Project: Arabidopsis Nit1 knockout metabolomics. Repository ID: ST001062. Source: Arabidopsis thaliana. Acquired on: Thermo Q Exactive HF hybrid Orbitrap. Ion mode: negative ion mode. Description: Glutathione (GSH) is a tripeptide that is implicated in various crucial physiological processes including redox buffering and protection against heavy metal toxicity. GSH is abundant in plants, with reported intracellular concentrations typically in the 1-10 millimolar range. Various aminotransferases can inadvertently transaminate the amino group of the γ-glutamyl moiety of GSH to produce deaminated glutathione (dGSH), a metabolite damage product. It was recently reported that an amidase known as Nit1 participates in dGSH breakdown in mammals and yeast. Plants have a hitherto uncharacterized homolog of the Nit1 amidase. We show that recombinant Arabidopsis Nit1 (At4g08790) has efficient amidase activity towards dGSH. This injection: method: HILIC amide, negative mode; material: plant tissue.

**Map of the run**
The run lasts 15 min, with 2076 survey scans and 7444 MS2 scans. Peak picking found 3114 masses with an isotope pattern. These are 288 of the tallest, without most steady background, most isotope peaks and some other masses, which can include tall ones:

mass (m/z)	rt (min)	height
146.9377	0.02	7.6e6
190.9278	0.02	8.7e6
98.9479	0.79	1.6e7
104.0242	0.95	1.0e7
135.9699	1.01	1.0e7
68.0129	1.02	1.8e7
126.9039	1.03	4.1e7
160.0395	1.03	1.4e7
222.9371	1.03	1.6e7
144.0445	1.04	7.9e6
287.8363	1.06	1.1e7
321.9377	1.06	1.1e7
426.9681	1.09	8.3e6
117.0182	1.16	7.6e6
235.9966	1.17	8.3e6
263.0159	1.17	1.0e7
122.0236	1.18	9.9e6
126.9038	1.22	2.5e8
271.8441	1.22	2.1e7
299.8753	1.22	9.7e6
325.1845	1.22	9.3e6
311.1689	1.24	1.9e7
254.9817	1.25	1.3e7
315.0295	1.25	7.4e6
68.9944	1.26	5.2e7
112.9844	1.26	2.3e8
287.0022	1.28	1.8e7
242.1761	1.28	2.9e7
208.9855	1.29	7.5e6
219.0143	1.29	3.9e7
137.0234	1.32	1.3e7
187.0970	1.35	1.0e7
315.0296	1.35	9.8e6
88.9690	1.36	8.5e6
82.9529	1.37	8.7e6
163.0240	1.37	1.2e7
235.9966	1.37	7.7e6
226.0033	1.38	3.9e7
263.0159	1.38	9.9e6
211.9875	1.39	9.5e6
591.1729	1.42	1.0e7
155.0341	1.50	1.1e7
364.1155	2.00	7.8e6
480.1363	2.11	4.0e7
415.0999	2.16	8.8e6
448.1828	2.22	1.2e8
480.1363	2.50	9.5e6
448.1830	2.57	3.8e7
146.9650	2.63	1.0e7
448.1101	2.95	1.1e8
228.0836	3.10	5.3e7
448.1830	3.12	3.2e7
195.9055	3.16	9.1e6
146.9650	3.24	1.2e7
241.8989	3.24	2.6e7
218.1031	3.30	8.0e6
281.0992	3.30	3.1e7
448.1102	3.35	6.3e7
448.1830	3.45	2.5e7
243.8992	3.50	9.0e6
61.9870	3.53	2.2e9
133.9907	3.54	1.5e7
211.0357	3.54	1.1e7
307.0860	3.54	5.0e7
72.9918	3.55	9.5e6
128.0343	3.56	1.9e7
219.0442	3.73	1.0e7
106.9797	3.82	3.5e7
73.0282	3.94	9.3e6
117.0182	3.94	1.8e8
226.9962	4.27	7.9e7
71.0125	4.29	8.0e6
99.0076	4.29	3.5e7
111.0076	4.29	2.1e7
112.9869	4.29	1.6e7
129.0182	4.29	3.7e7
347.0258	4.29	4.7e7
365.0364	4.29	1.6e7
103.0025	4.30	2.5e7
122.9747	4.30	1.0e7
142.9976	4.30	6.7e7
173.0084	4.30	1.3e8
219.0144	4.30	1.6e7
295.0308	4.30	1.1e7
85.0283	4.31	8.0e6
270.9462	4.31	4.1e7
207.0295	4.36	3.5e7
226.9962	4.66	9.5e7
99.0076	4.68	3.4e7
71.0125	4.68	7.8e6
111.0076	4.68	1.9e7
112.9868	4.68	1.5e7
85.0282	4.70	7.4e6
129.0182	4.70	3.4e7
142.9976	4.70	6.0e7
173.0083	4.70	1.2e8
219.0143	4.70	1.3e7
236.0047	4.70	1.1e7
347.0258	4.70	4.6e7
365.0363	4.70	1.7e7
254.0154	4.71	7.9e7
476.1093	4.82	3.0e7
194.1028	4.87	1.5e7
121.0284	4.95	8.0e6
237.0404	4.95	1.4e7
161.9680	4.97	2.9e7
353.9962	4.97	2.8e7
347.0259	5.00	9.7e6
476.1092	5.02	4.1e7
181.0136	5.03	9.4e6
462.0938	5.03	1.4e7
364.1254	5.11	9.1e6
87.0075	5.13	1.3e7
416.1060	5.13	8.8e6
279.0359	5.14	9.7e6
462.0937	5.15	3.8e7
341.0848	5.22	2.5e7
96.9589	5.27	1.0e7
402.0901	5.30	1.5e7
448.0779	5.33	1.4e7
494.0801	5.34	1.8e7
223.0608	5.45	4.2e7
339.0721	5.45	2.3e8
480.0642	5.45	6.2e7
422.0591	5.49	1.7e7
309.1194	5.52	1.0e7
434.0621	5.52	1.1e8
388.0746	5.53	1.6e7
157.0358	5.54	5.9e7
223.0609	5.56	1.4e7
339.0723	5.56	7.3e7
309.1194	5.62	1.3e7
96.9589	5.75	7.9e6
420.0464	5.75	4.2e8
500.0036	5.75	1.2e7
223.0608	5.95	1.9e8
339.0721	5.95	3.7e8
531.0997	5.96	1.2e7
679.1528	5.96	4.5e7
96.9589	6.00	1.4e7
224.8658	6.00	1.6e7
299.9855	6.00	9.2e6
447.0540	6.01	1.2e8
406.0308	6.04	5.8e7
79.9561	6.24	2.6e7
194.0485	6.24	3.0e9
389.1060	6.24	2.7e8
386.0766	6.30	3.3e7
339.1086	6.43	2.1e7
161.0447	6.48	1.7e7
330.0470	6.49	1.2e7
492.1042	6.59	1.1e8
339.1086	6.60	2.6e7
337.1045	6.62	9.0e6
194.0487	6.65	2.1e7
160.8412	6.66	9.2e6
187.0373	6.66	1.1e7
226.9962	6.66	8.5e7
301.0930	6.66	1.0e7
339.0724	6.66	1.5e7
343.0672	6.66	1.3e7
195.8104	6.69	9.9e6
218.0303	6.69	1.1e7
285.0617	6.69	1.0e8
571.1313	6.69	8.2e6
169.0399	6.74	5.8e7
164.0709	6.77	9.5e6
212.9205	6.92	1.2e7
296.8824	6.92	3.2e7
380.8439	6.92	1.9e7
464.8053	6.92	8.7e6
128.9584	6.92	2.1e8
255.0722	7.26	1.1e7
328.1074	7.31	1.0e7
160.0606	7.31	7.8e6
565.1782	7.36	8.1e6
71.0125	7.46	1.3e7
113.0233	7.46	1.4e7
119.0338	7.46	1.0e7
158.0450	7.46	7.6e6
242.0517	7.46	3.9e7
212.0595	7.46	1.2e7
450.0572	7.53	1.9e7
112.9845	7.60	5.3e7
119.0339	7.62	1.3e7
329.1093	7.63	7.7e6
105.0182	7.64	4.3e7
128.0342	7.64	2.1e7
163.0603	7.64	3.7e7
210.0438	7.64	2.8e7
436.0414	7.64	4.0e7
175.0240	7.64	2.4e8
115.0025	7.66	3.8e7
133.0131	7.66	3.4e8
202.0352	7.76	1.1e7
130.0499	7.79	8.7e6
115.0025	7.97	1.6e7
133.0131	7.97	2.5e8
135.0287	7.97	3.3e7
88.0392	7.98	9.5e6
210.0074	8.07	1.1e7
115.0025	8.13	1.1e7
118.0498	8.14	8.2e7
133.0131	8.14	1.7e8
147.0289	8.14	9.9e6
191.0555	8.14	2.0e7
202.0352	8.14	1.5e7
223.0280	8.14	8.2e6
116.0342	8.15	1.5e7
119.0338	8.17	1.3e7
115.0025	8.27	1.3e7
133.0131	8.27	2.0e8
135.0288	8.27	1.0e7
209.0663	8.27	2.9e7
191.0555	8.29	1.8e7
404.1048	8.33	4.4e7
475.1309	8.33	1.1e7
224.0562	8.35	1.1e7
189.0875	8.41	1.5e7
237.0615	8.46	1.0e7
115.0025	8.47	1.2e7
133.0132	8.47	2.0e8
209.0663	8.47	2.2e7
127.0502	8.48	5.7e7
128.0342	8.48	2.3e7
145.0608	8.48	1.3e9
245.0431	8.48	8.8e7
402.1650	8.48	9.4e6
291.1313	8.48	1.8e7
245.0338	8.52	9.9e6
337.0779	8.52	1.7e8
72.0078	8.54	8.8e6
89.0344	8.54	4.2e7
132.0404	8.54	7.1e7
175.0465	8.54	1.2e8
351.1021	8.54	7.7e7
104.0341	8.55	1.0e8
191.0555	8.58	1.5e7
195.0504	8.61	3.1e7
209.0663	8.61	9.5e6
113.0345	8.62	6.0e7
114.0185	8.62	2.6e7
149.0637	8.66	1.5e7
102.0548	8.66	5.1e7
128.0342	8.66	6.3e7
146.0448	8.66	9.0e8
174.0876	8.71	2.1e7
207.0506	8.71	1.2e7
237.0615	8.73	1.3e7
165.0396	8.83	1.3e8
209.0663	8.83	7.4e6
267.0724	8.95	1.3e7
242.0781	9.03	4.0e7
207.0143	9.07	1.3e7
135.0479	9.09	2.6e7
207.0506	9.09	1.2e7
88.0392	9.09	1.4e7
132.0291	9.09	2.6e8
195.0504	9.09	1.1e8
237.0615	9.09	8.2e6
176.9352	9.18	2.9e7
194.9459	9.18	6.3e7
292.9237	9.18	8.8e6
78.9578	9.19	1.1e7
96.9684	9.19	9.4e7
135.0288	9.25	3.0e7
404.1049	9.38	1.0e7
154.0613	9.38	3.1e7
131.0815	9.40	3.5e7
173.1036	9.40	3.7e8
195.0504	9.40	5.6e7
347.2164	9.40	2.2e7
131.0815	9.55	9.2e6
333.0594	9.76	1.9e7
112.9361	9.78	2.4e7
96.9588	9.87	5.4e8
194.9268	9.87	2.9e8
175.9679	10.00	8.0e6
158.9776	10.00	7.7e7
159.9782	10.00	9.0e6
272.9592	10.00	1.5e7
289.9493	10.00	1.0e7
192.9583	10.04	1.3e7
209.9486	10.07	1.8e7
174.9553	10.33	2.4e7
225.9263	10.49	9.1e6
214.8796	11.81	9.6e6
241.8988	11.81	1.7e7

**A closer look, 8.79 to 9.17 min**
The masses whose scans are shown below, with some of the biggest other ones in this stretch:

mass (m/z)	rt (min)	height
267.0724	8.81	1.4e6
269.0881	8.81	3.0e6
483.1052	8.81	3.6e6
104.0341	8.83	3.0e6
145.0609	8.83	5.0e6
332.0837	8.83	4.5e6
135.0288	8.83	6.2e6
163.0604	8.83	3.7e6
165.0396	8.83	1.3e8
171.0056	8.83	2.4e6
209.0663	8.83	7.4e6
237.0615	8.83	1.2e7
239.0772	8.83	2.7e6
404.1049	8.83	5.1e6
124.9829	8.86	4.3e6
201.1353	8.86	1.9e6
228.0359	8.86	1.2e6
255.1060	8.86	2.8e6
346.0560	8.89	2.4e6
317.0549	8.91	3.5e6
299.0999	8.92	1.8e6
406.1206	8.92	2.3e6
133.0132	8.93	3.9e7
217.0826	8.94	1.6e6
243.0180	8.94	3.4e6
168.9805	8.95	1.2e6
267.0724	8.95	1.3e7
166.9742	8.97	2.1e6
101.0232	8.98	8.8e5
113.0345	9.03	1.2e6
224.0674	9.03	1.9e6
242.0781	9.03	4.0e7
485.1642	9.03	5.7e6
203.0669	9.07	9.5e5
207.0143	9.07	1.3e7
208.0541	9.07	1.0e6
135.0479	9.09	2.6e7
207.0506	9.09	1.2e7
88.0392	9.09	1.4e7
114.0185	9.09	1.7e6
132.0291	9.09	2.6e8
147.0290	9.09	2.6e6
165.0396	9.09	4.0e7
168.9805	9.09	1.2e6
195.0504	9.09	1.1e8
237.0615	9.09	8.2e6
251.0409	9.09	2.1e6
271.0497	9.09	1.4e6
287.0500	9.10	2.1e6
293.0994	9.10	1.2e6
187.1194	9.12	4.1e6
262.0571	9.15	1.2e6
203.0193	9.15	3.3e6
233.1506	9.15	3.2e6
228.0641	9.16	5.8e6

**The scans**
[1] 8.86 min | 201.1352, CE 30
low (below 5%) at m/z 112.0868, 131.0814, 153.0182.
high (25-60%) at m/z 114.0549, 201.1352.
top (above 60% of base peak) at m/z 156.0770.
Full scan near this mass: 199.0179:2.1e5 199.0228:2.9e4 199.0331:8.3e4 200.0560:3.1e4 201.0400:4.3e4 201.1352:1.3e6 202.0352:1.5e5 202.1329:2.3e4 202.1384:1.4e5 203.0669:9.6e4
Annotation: C8H17N4O2-; most likely C8H18N4O2 as [M-H]-. No structure assigned.
Assigned peaks: 201.1352: C8H17N4O2- (precursor) | 156.0770: C6H10N3O2- loss of C2H7N | 114.0549: C5H8NO2- loss of C3H9N3 | 112.0868: C5H10N3- loss of C3H7NO2
Ranked candidates for C8H18N4O2 [M-H]-: 0.14 N,N-dimethylarginine, [H]N=C(NCCCC(N)C(=O)O)N(C)C | 0.86 none of these

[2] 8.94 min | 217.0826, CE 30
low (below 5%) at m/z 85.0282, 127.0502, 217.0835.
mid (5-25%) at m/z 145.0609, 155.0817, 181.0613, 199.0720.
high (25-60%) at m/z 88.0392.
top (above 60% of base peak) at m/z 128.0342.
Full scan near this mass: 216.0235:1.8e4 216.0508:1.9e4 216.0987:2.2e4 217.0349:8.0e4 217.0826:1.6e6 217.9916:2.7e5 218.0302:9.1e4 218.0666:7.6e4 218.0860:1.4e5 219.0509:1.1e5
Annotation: Ion formula C8H13N2O5-; adduct and structure open. Class: Carboxylic acids and derivatives.
Assigned peaks: 217.0835: C8H13N2O5- (precursor) | 199.0720: C8H11N2O4- loss of H2O | 181.0613: C8H9N2O3- loss of 2 H2O | 155.0817: C7H11N2O2- loss of CH2O3 | 145.0609: C5H9N2O3- loss of C3H4O2 | 128.0342: C5H6NO3- loss of C3H7NO2 | 127.0502: C5H7N2O2- loss of C3H6O3 | 88.0392: C3H6NO2- loss of C5H7NO3

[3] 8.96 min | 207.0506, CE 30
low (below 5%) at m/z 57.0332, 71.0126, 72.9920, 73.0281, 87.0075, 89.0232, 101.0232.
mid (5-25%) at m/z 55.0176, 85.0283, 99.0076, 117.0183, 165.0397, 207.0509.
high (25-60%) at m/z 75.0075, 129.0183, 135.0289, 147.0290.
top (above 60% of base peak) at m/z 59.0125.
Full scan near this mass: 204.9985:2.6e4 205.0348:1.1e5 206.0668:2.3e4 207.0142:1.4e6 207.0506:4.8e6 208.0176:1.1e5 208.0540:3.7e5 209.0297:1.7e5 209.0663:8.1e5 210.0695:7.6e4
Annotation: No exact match. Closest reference: Ribono-1,4-lactone, O=C1OC(CO)C(O)C1O ([M+HCOO]- 193.0354), shifted by +14.0157 (+CH2). Likely C6H10O5, observed as [M+HCOO]-. The formula is firmer than the structure.
Assigned peaks: 207.0509: C7H11O7- (precursor) | 147.0290: C5H7O5- loss of C2H4O2 | 129.0183: C5H5O4- loss of C2H6O3 | 101.0232: C4H5O3- loss of C3H6O4 | 99.0076: C4H3O3- loss of C3H8O4 | 89.0232: C3H5O3- loss of C4H6O4 | 85.0283: C4H5O2- loss of C3H6O5 | 75.0075: C2H3O3- loss of C5H8O4 | 73.0281: C3H5O2- loss of C4H6O5 | 71.0126: C3H3O2- loss of C4H8O5 | 59.0125: C2H3O2- loss of C5H8O5 | 57.0332: C3H5O- loss of C4H6O6

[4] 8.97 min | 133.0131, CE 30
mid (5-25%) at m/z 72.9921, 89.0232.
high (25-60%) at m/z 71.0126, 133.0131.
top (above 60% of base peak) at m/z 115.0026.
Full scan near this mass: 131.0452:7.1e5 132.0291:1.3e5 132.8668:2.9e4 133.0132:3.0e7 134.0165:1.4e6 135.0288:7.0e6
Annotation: Ion formula C4H5O5-; adduct and structure open.
Assigned peaks: 133.0131: C4H5O5- (precursor) | 115.0026: C4H3O4- loss of H2O | 89.0232: C3H5O3- loss of CO2 | 72.9921: C2HO3- loss of C2H4O2 | 71.0126: C3H3O2- loss of CH2O3

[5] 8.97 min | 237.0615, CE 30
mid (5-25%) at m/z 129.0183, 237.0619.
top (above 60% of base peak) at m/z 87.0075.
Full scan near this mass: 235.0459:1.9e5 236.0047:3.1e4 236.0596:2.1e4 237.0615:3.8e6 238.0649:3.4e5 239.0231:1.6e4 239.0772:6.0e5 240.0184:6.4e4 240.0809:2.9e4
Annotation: Ion formula C8H13O8-; adduct and structure open. May be an in-source fragment.
Assigned peaks: 237.0619: C8H13O8- (precursor) | 129.0183: C5H5O4- loss of C3H8O4 | 87.0075: C3H3O3- loss of C5H10O5

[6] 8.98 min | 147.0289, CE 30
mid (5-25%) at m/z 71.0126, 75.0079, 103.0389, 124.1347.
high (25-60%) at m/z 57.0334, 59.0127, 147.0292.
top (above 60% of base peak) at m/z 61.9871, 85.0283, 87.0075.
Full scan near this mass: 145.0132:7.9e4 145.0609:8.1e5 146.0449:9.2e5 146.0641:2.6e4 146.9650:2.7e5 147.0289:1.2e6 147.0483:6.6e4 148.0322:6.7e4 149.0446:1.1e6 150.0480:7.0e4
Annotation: Ion formula C5H7O5-; adduct and structure open.
Assigned peaks: 147.0292: C5H7O5- (precursor) | 103.0389: C4H7O3- loss of CO2 | 87.0075: C3H3O3- loss of C2H4O2 | 85.0283: C4H5O2- loss of CH2O3 | 75.0079: C2H3O3- loss of C3H4O2 | 71.0126: C3H3O2- loss of C2H4O3 | 59.0127: C2H3O2- loss of C3H4O3 | 57.0334: C3H5O- loss of C2H2O4

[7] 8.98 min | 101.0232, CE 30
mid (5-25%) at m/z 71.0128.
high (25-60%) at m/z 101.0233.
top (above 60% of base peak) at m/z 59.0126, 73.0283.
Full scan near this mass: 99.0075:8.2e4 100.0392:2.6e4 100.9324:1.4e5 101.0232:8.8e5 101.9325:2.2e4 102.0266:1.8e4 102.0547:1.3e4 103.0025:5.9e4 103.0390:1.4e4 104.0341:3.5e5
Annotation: Ion formula C4H5O3-; adduct and structure open.
Assigned peaks: 101.0233: C4H5O3- (precursor) | 73.0283: C3H5O2- loss of CO | 71.0128: C3H3O2- loss of CH2O | 59.0126: C2H3O2- loss of C2H2O

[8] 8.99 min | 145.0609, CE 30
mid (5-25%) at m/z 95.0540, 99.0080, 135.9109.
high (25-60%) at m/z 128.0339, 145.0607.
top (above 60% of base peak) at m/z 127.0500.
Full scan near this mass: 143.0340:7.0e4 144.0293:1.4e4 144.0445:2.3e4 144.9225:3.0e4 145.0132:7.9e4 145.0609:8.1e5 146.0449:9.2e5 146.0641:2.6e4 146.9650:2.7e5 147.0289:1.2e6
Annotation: Ion formula C5H9N2O3-; adduct and structure open.
Assigned peaks: 145.0607: C5H9N2O3- (precursor) | 128.0339: C5H6NO3- loss of NH3 | 127.0500: C5H7N2O2- loss of H2O | 99.0080: C4H3O3- loss of CH6N2

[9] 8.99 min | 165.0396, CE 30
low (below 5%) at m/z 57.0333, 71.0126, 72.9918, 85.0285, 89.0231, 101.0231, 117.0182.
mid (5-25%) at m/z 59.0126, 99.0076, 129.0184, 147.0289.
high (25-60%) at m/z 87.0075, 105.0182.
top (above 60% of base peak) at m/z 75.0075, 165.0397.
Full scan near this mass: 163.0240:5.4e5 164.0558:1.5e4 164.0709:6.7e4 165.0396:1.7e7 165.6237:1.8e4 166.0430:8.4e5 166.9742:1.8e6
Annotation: Ion formula C5H9O6-; adduct and structure open.
Assigned peaks: 165.0397: C5H9O6- (precursor) | 147.0289: C5H7O5- loss of H2O | 129.0184: C5H5O4- loss of 2 H2O | 105.0182: C3H5O4- loss of C2H4O2 | 101.0231: C4H5O3- loss of CH2O2 + H2O | 99.0076: C4H3O3- | 87.0075: C3H3O3- loss of C2H6O3 | 75.0075: C2H3O3- loss of C3H6O3 | 71.0126: C3H3O2- loss of C2H6O4 | 59.0126: C2H3O2- loss of C3H6O4

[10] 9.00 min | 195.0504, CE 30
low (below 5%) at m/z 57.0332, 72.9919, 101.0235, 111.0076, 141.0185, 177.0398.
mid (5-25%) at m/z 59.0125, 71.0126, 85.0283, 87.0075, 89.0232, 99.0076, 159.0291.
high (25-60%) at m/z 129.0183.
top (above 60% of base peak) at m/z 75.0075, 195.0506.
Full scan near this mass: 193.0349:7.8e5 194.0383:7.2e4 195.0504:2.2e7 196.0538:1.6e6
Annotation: C6H12O7, [M-H]-: Gluconic acid or an isomer (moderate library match). O=C(O)C(O)C(O)C(O)C(O)CO.
Assigned peaks: 195.0506: C6H11O7- (precursor) | 177.0398: C6H9O6- loss of H2O | 159.0291: C6H7O5- loss of 2 H2O | 141.0185: C6H5O4- loss of 3 H2O | 129.0183: C5H5O4- | 111.0076: C5H3O3- | 101.0235: C4H5O3- loss of C2H6O4 | 99.0076: C4H3O3- | 89.0232: C3H5O3- loss of C3H6O4 | 87.0075: C3H3O3- loss of C3H8O4 | 85.0283: C4H5O2- loss of C2H6O5 | 75.0075: C2H3O3- loss of C4H8O4 | 72.9919: C2HO3- loss of C4H10O4 | 71.0126: C3H3O2- loss of C3H8O5 | 59.0125: C2H3O2- loss of C4H8O5 | 57.0332: C3H5O- loss of C3H6O6

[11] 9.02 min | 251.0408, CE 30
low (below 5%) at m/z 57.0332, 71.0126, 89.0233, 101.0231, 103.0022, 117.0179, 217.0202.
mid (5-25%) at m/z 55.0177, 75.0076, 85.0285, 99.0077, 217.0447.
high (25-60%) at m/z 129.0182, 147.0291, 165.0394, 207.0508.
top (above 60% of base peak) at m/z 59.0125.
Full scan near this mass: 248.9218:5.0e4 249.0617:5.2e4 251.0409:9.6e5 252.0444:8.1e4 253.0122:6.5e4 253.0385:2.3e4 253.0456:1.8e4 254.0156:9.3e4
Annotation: C8H11O9-; most likely C8H12O9 as [M-H]-. No structure assigned.
Assigned peaks: 207.0508: C7H11O7- loss of CO2 | 165.0394: C5H9O6- loss of C3H2O3 | 147.0291: C5H7O5- loss of C3H4O4 | 129.0182: C5H5O4- loss of C3H6O5 | 99.0077: C4H3O3- loss of C4H8O6 | 85.0285: C4H5O2- loss of C4H6O7 | 75.0076: C2H3O3- loss of C6H8O6 | 59.0125: C2H3O2- loss of C6H8O7 | 57.0332: C3H5O- loss of C5H6O8 | 55.0177: C3H3O- loss of C5H8O8

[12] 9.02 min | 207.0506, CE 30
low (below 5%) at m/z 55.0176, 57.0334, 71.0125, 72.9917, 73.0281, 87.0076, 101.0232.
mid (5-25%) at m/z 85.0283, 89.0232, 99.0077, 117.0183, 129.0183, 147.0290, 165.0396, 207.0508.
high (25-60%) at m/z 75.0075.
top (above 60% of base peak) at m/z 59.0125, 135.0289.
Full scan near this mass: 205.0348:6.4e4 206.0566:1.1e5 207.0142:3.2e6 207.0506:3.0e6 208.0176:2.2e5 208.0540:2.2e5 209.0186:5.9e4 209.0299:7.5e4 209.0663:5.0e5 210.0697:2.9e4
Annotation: Ion formula C7H11O7-; adduct and structure open.
Assigned peaks: 207.0508: C7H11O7- (precursor) | 165.0396: C5H9O6- loss of C2H2O | 147.0290: C5H7O5- loss of C2H4O2 | 135.0289: C4H7O5- loss of C3H4O2 | 129.0183: C5H5O4- loss of C2H6O3 | 117.0183: C4H5O4- loss of C3H6O3 | 99.0077: C4H3O3- loss of C3H8O4 | 89.0232: C3H5O3- loss of C4H6O4 | 85.0283: C4H5O2- loss of C3H6O5 | 75.0075: C2H3O3- loss of C5H8O4 | 59.0125: C2H3O2- loss of C5H8O5 | 55.0176: C3H3O- loss of C4H8O6

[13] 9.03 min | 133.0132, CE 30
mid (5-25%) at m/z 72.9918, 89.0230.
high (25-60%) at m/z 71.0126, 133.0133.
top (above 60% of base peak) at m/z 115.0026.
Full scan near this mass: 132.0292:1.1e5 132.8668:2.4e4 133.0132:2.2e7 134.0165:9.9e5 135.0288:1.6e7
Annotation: Ion formula C4H5O5-; adduct and structure open.
Assigned peaks: 133.0133: C4H5O5- (precursor) | 115.0026: C4H3O4- loss of H2O | 89.0230: C3H5O3- loss of CO2 | 72.9918: C2HO3- loss of C2H4O2 | 71.0126: C3H3O2- loss of CH2O3

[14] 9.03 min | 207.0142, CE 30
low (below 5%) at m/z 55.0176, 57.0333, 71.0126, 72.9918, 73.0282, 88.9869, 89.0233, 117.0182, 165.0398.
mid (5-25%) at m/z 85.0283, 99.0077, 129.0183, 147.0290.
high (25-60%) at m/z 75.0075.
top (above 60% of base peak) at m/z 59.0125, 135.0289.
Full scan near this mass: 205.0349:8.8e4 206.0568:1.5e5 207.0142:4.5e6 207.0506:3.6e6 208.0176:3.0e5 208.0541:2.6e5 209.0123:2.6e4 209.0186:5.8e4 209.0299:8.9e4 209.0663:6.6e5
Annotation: C6H7O8-; most likely C6H8O8 as [M-H]-. No structure assigned.
Assigned peaks: 135.0289: C4H7O5- loss of C2O3 | 129.0183: C5H5O4- loss of CH2O4 | 117.0182: C4H5O4- loss of C2H2O4 | 99.0077: C4H3O3- loss of C2H4O5 | 89.0233: C3H5O3- loss of C3H2O5 | 85.0283: C4H5O2- loss of C2H2O6 | 75.0075: C2H3O3- loss of C4H4O5 | 59.0125: C2H3O2- loss of C4H4O6
Ranked candidates for C6H8O8 [M-H]-: 0.29 3,4-dihydroxy-2-oxalooxybutanoic acid, O=C(O)C(=O)OC(C(=O)O)C(O)CO | 0.71 none of these

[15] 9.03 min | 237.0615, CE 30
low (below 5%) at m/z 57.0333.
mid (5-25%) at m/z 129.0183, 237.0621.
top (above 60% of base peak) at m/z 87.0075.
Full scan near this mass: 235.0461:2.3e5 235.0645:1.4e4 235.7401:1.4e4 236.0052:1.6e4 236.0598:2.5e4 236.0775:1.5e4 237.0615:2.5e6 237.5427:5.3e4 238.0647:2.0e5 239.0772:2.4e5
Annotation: Ion formula C8H13O8-; adduct and structure open. May be an in-source fragment.
Assigned peaks: 237.0621: C8H13O8- (precursor) | 129.0183: C5H5O4- loss of C3H8O4 | 87.0075: C3H3O3- loss of C5H10O5

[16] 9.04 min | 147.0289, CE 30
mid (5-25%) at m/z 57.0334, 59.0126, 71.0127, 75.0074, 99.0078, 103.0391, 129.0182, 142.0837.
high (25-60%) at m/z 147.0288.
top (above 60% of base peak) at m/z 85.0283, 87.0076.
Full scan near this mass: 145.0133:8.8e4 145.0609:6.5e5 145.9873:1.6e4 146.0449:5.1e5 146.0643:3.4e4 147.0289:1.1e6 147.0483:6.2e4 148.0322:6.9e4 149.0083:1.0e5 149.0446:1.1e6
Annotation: Ion formula C5H7O5-; adduct and structure open.
Assigned peaks: 147.0288: C5H7O5- (precursor) | 129.0182: C5H5O4- loss of H2O | 103.0391: C4H7O3- loss of CO2 | 99.0078: C4H3O3- loss of CH4O2 | 87.0076: C3H3O3- loss of C2H4O2 | 85.0283: C4H5O2- loss of CH2O3 | 75.0074: C2H3O3- loss of C3H4O2 | 71.0127: C3H3O2- loss of C2H4O3 | 59.0126: C2H3O2- loss of C3H4O3 | 57.0334: C3H5O- loss of C2H2O4

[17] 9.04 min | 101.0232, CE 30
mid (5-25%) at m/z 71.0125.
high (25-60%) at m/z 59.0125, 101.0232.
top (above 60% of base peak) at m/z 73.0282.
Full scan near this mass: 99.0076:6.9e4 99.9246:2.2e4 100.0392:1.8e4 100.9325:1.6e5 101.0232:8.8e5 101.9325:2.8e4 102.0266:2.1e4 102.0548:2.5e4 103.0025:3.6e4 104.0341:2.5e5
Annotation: Ion formula C4H5O3-; adduct and structure open.
Assigned peaks: 101.0232: C4H5O3- (precursor) | 73.0282: C3H5O2- loss of CO | 71.0125: C3H3O2- loss of CH2O | 59.0125: C2H3O2- loss of C2H2O

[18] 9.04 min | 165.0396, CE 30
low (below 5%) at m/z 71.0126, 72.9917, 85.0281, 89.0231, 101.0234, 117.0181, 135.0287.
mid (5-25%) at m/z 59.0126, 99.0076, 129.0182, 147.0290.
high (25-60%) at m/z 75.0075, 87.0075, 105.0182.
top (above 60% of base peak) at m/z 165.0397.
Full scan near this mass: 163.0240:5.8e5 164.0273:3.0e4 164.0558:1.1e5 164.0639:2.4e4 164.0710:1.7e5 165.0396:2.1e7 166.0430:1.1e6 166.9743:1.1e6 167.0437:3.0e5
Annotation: Ion formula C5H9O6-; adduct and structure open.
Assigned peaks: 165.0397: C5H9O6- (precursor) | 147.0290: C5H7O5- loss of H2O | 129.0182: C5H5O4- loss of 2 H2O | 117.0181: C4H5O4- loss of CH4O2 | 105.0182: C3H5O4- loss of C2H4O2 | 101.0234: C4H5O3- loss of CH2O2 + H2O | 99.0076: C4H3O3- | 89.0231: C3H5O3- loss of C2H4O3 | 87.0075: C3H3O3- loss of C2H6O3 | 75.0075: C2H3O3- loss of C3H6O3 | 71.0126: C3H3O2- loss of C2H6O4 | 59.0126: C2H3O2- loss of C3H6O4

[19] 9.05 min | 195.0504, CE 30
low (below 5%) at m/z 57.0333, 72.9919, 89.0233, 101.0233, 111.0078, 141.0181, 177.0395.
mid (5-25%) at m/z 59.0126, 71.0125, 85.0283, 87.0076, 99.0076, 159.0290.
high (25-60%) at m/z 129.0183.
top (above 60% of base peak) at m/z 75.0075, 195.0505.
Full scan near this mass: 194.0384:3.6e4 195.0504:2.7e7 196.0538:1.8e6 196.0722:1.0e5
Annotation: Formula C6H12O7, ion [M-H]-. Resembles Gluconic acid (O=C(O)C(O)C(O)C(O)C(O)CO) but not peak for peak; possibly an isomer. Stereochemistry is not determined.
Assigned peaks: 195.0505: C6H11O7- (precursor) | 177.0395: C6H9O6- loss of H2O | 159.0290: C6H7O5- loss of 2 H2O | 129.0183: C5H5O4- | 99.0076: C4H3O3- | 89.0233: C3H5O3- loss of C3H6O4 | 87.0076: C3H3O3- loss of C3H8O4 | 85.0283: C4H5O2- loss of C2H6O5 | 75.0075: C2H3O3- loss of C4H8O4 | 72.9919: C2HO3- loss of C4H10O4 | 71.0125: C3H3O2- loss of C3H8O5 | 59.0126: C2H3O2- loss of C4H8O5 | 57.0333: C3H5O- loss of C3H6O6

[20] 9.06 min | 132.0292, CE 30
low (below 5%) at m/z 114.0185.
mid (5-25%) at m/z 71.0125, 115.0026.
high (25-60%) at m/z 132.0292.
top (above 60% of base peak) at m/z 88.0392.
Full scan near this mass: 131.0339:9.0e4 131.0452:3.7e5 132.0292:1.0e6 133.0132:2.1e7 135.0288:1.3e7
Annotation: Ion formula C4H6NO4-; adduct and structure open.
Assigned peaks: 132.0292: C4H6NO4- (precursor) | 115.0026: C4H3O4- loss of NH3 | 114.0185: C4H4NO3- loss of H2O | 88.0392: C3H6NO2- loss of CO2 | 71.0125: C3H3O2- loss of CH3NO2

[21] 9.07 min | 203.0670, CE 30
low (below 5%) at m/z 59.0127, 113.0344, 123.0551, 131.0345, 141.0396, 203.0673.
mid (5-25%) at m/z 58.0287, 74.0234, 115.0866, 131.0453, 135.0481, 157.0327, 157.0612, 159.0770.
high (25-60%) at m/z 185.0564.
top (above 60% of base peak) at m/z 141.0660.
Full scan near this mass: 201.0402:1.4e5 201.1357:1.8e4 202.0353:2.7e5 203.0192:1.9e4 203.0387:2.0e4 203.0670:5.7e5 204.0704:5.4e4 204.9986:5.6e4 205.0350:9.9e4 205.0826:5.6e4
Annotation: Ion formula C7H11N2O5-; adduct and structure open. Class: Carboxylic acids and derivatives.
Assigned peaks: 203.0673: C7H11N2O5- (precursor) | 185.0564: C7H9N2O4- loss of H2O | 159.0770: C6H11N2O3- loss of CO2 | 157.0612: C6H9N2O3- loss of CH2O2 | 141.0660: C6H9N2O2- loss of CH2O3 | 131.0453: C4H7N2O3- loss of C3H4O2 | 123.0551: C6H7N2O- loss of CH4O4 | 115.0866: C5H11N2O- loss of C2O4 | 113.0344: C4H5N2O2- loss of C3H6O3 | 74.0234: C2H4NO2- loss of C5H7NO3 | 58.0287: C2H4NO- loss of C5H7NO4

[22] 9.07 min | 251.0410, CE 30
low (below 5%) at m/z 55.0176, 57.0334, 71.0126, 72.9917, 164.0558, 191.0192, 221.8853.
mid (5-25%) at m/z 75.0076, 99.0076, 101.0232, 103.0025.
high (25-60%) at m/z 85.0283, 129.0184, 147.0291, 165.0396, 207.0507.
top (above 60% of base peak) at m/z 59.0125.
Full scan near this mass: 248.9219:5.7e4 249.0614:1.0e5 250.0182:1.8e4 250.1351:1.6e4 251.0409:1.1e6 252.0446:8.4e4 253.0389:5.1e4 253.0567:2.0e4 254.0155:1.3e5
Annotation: Ion formula C8H11O9-; adduct and structure open.
Assigned peaks: 207.0507: C7H11O7- loss of CO2 | 165.0396: C5H9O6- loss of C3H2O3 | 147.0291: C5H7O5- loss of C3H4O4 | 129.0184: C5H5O4- loss of C3H6O5 | 103.0025: C3H3O4- loss of C5H8O5 | 101.0232: C4H5O3- loss of C4H6O6 | 99.0076: C4H3O3- loss of C4H8O6 | 85.0283: C4H5O2- loss of C4H6O7 | 75.0076: C2H3O3- loss of C6H8O6 | 59.0125: C2H3O2- loss of C6H8O7

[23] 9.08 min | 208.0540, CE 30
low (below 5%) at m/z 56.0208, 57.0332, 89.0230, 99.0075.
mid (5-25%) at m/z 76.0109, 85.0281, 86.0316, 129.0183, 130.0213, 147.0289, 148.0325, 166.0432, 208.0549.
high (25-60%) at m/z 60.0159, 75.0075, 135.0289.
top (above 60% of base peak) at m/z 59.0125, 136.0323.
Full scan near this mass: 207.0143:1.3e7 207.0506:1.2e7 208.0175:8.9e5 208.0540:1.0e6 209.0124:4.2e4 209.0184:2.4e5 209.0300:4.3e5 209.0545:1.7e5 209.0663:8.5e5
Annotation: Ion formula C7H11O7-; adduct and structure open. What was isolated is the M+1 isotope of that ion.

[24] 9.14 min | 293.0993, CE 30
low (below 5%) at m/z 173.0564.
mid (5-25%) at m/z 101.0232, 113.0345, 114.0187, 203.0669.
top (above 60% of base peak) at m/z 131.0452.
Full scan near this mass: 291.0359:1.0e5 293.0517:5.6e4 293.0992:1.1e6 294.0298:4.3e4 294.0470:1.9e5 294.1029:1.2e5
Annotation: C10H17N2O8-; most likely C10H18N2O8 as [M-H]-. No structure assigned.
Assigned peaks: 203.0669: C7H11N2O5- loss of C3H6O3 | 131.0452: C4H7N2O3- loss of C6H10O5 | 114.0187: C4H4NO3- loss of C6H13NO5 | 113.0345: C4H5N2O2- loss of C6H12O6 | 101.0232: C4H5O3- loss of C6H12N2O5
Ranked candidates for C10H18N2O8 [M-H]-: 0.08 NC(=O)CC(N)C(=O)OCC1OC(O)C(O)C(O)C1O | 0.06 NC(=O)CC(N)C(=O)OCC(=O)C(O)C(O)C(O)CO | 0.86 none of these

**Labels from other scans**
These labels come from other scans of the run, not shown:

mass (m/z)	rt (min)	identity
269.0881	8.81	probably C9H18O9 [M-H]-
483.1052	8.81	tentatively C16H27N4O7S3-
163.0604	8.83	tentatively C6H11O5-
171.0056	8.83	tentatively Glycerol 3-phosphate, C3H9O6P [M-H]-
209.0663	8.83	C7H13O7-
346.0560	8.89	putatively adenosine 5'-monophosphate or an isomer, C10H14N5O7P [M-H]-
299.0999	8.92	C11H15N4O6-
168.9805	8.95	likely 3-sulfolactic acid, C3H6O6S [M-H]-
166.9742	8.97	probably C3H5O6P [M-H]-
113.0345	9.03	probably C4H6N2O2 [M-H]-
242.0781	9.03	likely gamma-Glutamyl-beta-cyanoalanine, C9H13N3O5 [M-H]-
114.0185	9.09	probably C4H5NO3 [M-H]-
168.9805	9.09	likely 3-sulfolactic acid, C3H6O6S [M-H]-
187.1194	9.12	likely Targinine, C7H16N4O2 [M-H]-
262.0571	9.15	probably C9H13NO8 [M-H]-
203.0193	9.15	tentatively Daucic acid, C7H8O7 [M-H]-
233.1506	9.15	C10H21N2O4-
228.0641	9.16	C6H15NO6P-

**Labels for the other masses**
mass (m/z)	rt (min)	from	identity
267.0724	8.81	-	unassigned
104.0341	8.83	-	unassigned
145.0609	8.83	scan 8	C5H9N2O3-
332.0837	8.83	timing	probably [M+NO3]- of the molecule that gives 269.0881 (C9H18O9)
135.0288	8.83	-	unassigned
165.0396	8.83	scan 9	C5H9O6-
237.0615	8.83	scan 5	C8H13O8-
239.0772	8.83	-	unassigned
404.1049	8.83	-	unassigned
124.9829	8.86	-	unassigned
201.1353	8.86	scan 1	probably C8H18N4O2 [M-H]-
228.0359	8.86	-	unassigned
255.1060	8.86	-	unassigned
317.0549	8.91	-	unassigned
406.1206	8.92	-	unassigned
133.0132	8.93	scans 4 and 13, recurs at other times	C4H5O5- (perhaps background, or a peak's tail)
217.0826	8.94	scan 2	C8H13N2O5-
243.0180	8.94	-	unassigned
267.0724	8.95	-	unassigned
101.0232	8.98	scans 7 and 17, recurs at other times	C4H5O3- (perhaps background, or a peak's tail)
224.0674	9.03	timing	probably [M-H-H2O]- of the molecule that gives 242.0781 (likely gamma-Glutamyl-beta-cyanoalanine)
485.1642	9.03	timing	probably [2M-H]- of the molecule that gives 242.0781 (likely gamma-Glutamyl-beta-cyanoalanine)
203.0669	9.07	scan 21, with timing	C7H11N2O5-, probably an in-source fragment of the molecule that gives 293.0994 (C10H18N2O8)
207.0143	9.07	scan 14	probably C6H8O8 [M-H]-
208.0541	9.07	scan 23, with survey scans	probably an isotope peak of 207.0506
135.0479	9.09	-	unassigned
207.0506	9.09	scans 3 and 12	probably C6H10O5 [M+HCOO]-
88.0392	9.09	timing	probably an in-source fragment of the molecule that gives 132.0291 (C4H6NO4-)
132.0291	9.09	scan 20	C4H6NO4-
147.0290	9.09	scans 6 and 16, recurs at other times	C5H7O5- (perhaps background, or a peak's tail)
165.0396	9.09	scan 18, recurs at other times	C5H9O6- (perhaps background, or a peak's tail)
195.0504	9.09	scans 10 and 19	tentatively Gluconic acid or an isomer, C6H12O7 [M-H]-
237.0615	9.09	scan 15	C8H13O8-
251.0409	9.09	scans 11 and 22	probably C8H12O9 [M-H]-
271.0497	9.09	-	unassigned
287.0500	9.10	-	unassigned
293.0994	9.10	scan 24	probably C10H18N2O8 [M-H]-

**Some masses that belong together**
- At 8.81 min, 2 masses probably come from one molecule, C9H18O9: 269.0881 [M-H]- and 332.0837 [M+NO3]-.
- At 9.03 min, 3 masses probably come from one molecule, likely gamma-Glutamyl-beta-cyanoalanine (C9H13N3O5): 242.0781 [M-H]-, 224.0674 [M-H-H2O]- and 485.1642 [2M-H]-.
- At 9.10 min, 2 masses probably come from one molecule, C10H18N2O8: 293.0994 [M-H]- and 203.0669 fragment.